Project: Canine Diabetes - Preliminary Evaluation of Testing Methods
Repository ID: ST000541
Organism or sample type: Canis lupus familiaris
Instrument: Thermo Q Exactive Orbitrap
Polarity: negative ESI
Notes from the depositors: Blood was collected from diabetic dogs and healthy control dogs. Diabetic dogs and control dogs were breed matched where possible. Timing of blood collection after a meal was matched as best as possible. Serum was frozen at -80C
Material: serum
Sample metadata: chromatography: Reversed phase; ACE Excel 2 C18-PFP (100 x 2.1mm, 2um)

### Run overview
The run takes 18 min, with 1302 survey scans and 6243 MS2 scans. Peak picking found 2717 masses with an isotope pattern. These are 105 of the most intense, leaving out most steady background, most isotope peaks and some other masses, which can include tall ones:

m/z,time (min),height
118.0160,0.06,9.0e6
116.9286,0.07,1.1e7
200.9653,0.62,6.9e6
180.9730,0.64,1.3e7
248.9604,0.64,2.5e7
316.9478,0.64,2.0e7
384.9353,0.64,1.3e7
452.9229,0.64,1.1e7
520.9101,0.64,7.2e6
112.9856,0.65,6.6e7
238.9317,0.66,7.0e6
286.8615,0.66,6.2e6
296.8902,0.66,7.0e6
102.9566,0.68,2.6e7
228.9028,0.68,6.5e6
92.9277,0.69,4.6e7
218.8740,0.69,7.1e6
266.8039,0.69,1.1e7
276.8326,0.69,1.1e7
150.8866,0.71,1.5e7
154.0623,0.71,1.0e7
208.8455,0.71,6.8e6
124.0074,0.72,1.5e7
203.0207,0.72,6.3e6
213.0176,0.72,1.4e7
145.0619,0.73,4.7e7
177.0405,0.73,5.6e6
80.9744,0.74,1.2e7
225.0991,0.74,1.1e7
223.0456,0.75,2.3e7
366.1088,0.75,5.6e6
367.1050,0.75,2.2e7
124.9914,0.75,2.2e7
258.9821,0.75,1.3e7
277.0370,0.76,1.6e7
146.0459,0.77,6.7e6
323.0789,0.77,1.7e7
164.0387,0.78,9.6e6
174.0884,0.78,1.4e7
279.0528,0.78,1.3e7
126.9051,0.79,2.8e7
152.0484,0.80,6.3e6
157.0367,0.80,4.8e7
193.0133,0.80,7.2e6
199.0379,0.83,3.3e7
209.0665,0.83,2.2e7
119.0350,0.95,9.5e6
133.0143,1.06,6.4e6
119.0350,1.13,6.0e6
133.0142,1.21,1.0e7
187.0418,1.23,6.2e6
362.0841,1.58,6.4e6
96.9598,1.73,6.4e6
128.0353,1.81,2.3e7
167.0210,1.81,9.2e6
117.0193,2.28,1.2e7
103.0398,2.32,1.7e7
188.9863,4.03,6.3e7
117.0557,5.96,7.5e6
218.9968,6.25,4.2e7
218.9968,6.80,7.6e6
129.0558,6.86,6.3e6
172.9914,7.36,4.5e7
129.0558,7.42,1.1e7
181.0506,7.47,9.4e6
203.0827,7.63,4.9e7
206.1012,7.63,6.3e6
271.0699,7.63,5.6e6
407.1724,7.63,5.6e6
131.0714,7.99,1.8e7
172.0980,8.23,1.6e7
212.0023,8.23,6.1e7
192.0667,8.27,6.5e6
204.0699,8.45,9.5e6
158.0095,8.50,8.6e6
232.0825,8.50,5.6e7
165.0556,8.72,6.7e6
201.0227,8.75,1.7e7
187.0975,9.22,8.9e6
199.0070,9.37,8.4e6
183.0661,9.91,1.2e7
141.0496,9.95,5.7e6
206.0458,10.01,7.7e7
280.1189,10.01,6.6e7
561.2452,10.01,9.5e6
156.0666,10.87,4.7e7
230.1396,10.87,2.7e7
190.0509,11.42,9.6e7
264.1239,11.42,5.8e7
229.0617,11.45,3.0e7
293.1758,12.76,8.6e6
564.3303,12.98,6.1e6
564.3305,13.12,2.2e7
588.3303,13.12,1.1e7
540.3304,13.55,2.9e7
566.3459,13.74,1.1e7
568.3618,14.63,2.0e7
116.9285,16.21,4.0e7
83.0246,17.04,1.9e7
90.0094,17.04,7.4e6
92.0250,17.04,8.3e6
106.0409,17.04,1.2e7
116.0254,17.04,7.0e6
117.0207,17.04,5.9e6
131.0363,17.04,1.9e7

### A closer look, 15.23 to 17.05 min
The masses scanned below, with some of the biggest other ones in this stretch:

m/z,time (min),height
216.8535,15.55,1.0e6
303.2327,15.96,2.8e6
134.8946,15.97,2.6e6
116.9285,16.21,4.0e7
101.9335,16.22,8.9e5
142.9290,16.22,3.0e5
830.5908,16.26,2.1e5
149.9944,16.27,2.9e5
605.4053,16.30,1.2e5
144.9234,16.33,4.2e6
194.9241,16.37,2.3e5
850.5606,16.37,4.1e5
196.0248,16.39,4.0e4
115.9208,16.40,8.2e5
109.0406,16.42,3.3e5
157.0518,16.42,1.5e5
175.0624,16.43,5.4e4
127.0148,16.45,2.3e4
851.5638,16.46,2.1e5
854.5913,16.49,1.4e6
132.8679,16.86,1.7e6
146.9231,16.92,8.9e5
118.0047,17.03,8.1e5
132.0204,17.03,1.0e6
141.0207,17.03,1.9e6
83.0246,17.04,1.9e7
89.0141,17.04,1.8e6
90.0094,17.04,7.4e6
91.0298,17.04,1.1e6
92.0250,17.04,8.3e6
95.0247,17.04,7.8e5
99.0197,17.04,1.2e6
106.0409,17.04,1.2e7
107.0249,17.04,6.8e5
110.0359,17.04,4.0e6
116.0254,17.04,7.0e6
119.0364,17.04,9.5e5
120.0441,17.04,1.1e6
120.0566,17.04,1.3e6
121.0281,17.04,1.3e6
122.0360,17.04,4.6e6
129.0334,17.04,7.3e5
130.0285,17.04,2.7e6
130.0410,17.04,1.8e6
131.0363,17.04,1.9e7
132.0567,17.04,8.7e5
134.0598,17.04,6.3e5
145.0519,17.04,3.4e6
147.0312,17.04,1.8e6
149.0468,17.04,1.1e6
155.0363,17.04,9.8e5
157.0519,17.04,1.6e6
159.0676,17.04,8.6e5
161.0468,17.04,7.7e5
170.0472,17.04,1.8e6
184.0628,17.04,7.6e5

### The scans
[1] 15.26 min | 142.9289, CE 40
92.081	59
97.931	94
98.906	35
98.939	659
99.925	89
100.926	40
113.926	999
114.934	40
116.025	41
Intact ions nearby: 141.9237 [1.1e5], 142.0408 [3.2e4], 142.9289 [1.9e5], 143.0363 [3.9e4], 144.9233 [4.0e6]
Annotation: Reads as inorganic or metal-containing ion.

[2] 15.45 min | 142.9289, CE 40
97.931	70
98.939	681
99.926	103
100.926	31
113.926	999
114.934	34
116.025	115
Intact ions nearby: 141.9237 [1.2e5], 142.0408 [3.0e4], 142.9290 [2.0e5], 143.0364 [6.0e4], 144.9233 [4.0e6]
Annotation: Reads as inorganic or metal-containing ion.

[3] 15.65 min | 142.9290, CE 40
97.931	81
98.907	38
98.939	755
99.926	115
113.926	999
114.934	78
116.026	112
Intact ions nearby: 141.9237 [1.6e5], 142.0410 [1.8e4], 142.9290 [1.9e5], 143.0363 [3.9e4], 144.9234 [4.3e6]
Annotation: Reads as inorganic or metal-containing ion.

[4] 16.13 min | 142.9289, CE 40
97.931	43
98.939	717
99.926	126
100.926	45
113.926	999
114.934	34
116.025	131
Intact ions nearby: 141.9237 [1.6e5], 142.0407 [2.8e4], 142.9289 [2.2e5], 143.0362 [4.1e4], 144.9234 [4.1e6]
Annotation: Reads as inorganic or metal-containing ion.

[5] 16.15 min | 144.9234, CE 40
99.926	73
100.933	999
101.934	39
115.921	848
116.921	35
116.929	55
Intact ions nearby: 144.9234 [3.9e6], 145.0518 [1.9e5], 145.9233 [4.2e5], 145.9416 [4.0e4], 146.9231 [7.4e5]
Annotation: Reads as inorganic or metal-containing ion.

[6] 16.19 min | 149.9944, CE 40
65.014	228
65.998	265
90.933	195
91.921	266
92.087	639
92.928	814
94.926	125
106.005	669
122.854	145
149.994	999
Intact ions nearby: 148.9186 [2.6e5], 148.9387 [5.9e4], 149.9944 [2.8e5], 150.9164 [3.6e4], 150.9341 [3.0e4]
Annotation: Reads as inorganic or metal-containing ion. A better scan would help confirm this.

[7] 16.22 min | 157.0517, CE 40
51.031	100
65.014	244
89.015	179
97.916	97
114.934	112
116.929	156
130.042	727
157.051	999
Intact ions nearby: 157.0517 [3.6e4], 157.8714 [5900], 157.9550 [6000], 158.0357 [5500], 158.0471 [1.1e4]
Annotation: C8H5N4-; most likely C8H6N4 as [M-H]-. No structure assigned.
Annotated peaks: 65.014: C3HN2- (loss of C5H4N2) | 130.042: C7H4N3- (loss of HCN) | 157.051: C8H5N4- precursor
Candidates for C8H6N4 [M-H]-, with the chance of each: 5,6-dimethylpyrazine-2,3-dicarbonitrile, Cc1nc(C#N)c(C#N)nc1C: 0.20 | not listed: 0.80

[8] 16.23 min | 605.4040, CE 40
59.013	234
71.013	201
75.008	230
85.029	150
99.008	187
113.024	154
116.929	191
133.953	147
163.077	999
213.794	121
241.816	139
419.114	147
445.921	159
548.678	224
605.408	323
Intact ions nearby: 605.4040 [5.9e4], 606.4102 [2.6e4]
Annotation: C35H57O8-; most likely C35H58O8 as [M-H]-. No structure assigned.
Annotated peaks: 59.013: C2H3O2- | 71.013: C3H3O2- | 75.008: C2H3O3- | 85.029: C4H5O2- | 99.008: C4H3O3- | 113.024: C5H5O3- | 163.077: C10H11O2- | 605.408: C35H57O8- precursor
Candidates for C35H58O8 [M-H]-, with the chance of each: Cc1c(C)c2c(c(C)c1OC1OC(C(=O)O)C(O)C(O)C1O)CCC(C)(CCCC(C)CCCC(C)CCCC(C)C)O2 (in silico): 0.16 | not listed: 0.84

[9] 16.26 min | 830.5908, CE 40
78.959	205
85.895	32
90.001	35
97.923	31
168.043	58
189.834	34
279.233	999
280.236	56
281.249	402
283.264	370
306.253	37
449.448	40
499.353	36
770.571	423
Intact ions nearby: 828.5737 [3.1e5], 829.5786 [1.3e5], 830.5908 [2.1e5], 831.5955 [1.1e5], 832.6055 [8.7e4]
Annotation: phosphatidylcholine; PC 36:2; C44H84NO8P; [M+HCOO]-.
Annotated peaks: 78.959: O3P- | 168.043: C4H11NO4P- | 279.233: C18H31O2- | 281.249: C18H33O2- | 283.264: C18H35O2- | 770.571: C43H81NO8P- (loss of C2H4O2)

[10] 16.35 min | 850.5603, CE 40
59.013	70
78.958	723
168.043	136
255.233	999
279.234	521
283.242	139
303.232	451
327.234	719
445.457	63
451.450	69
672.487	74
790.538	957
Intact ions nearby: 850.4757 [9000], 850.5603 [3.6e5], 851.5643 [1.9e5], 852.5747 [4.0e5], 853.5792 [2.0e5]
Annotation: [M+HCOO]- of PC 38:6, C46H80NO8P (rule-based lipid annotation).
Annotated peaks: 59.013: C2H3O2- | 78.958: O3P- | 168.043: C4H11NO4P- | 255.233: C16H31O2- | 279.234: C18H31O2- | 283.242: C21H31- | 327.234: C22H31O2- | 790.538: C45H77NO8P- (loss of C2H4O2)

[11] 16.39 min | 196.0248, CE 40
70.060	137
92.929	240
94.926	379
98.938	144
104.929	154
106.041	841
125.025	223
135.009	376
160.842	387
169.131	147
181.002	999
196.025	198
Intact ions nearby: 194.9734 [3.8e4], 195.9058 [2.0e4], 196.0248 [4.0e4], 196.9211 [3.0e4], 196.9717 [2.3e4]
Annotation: C8H6NO5-; most likely C8H7NO5 as [M-H]-. No structure assigned. The spectrum may be mixed.

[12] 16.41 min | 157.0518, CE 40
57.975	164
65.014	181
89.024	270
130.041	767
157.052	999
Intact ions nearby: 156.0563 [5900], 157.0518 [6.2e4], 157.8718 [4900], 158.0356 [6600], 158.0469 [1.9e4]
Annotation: Best ion formula, uncertain: C8H5N4-. A better scan would help confirm this.
Annotated peaks: 65.014: C3HN2- (loss of C5H4N2) | 130.041: C7H4N3- (loss of HCN) | 157.052: C8H5N4- precursor
Candidates for C8H6N4 [M-H]-, with the chance of each: [3-(cyanoamino)phenyl]cyanamide, N#CNc1cccc(NC#N)c1: 0.06 | [2-(cyanoamino)phenyl]cyanamide, N#CNc1ccccc1NC#N: 0.04 | not listed: 0.90

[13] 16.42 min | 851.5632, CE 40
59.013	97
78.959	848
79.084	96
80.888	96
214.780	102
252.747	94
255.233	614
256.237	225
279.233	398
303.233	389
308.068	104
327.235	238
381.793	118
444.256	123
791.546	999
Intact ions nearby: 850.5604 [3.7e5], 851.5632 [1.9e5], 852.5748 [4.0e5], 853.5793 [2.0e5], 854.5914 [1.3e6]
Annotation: Probably PC 38:6, C46H80NO8P, as [M+HCOO]-. What was isolated is the M+1 isotope of that ion.

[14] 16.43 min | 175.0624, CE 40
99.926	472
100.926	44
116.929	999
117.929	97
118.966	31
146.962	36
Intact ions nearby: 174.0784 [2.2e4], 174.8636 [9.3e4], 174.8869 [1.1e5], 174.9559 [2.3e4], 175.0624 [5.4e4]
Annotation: Best ion formula, uncertain: C8H7N4O-. Another ion of the same compound would help confirm this. Much of the strong signal is not assigned to this ion. The spectrum may be mixed.

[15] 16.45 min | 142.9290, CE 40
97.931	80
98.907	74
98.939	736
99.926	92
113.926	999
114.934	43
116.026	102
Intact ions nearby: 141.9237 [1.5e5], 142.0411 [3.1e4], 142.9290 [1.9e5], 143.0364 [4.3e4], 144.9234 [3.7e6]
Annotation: Reads as inorganic or metal-containing ion.

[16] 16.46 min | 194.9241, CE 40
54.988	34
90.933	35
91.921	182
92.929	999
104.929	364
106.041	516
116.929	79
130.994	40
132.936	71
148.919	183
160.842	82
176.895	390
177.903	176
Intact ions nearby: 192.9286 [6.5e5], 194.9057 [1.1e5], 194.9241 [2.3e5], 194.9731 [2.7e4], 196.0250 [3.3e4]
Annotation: Reads as inorganic or metal-containing ion.

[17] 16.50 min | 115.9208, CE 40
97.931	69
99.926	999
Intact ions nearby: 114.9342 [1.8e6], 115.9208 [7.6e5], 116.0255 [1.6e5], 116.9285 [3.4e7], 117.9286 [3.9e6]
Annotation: Reads as inorganic or metal-containing ion. A better scan would help confirm this.

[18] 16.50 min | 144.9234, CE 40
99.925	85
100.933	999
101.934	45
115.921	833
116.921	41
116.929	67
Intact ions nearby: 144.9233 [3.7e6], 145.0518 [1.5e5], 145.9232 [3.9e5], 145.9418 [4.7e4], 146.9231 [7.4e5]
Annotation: Reads as inorganic or metal-containing ion.

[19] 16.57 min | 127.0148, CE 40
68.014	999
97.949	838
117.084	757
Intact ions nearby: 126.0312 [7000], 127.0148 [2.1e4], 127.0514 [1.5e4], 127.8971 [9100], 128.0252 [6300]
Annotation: C4H3N2O3-; most likely C4H4N2O3 as [M-H]-. No structure assigned.

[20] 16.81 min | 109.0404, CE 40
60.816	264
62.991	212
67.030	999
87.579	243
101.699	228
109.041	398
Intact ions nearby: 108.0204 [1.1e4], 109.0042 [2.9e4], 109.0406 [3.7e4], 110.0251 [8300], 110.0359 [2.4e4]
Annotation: C5H5N2O-; most likely C5H6N2O as [M-H]-. No structure assigned. A better scan would help confirm this.
Annotated peaks: 67.030: C3H3N2- (loss of C2H2O) | 109.041: C5H5N2O- precursor
Candidates for C5H6N2O [M-H]-, with the chance of each: N-[(Z)-2-cyanoethenyl]acetamide, CC(=O)NC=CC#N: 0.39 | N-(1-cyanoethenyl)acetamide, C=C(C#N)NC(C)=O: 0.07 | not listed: 0.54

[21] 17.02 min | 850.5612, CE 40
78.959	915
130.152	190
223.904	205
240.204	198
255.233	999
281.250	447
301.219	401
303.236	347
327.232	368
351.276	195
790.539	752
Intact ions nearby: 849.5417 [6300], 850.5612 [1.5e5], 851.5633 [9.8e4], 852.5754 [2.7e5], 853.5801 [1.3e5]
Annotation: [M+HCOO]- of PC 16:0_22:6, C46H80NO8P (rule-based lipid annotation).
Annotated peaks: 78.959: O3P- | 255.233: C16H31O2- | 281.250: C18H33O2- | 327.232: C15H36O5P- | 351.276: C18H39O6- | 790.539: C45H77NO8P- (loss of C2H4O2)

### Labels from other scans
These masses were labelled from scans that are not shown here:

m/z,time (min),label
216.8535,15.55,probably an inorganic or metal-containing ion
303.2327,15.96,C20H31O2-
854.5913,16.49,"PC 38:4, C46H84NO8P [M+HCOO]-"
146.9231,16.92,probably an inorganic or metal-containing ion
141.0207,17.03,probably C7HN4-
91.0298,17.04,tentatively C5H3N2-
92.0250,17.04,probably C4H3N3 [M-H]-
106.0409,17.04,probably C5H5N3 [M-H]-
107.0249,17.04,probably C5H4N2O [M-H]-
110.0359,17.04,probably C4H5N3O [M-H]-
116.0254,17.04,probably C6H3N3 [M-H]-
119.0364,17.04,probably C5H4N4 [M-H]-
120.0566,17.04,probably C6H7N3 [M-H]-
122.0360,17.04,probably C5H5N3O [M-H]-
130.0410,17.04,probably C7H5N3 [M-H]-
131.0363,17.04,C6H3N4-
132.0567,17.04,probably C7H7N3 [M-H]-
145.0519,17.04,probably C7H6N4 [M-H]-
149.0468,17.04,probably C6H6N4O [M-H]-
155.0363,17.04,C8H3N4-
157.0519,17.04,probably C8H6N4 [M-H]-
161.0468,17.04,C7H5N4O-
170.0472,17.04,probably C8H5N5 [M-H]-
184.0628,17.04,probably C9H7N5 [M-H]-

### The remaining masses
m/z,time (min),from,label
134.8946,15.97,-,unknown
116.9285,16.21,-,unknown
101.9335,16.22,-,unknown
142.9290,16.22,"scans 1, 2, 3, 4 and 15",probably an inorganic or metal-containing ion
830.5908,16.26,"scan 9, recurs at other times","PC 36:2, C44H84NO8P [M+HCOO]- (perhaps background, or a peak's tail)"
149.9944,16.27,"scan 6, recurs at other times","probably an inorganic or metal-containing ion (perhaps background, or a peak's tail)"
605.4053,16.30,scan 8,probably C35H58O8 [M-H]-
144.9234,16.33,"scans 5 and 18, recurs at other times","probably an inorganic or metal-containing ion (perhaps background, or a peak's tail)"
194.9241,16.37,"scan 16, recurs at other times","probably an inorganic or metal-containing ion (perhaps background, or a peak's tail)"
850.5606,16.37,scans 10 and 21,"PC 38:6, C46H80NO8P [M+HCOO]-"
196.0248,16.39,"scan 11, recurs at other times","probably C8H7NO5 [M-H]- (the spectrum may be mixed) (perhaps background, or a peak's tail)"
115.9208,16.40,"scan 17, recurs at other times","probably an inorganic or metal-containing ion (perhaps background, or a peak's tail)"
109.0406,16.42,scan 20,probably C5H6N2O [M-H]-
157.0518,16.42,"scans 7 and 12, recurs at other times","probably C8H6N4 [M-H]- (perhaps background, or a peak's tail)"
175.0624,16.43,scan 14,tentatively C8H7N4O- (the spectrum may be mixed)
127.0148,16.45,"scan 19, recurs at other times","probably C4H4N2O3 [M-H]- (perhaps background, or a peak's tail)"
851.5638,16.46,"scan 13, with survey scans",probably an isotope peak of 850.5606
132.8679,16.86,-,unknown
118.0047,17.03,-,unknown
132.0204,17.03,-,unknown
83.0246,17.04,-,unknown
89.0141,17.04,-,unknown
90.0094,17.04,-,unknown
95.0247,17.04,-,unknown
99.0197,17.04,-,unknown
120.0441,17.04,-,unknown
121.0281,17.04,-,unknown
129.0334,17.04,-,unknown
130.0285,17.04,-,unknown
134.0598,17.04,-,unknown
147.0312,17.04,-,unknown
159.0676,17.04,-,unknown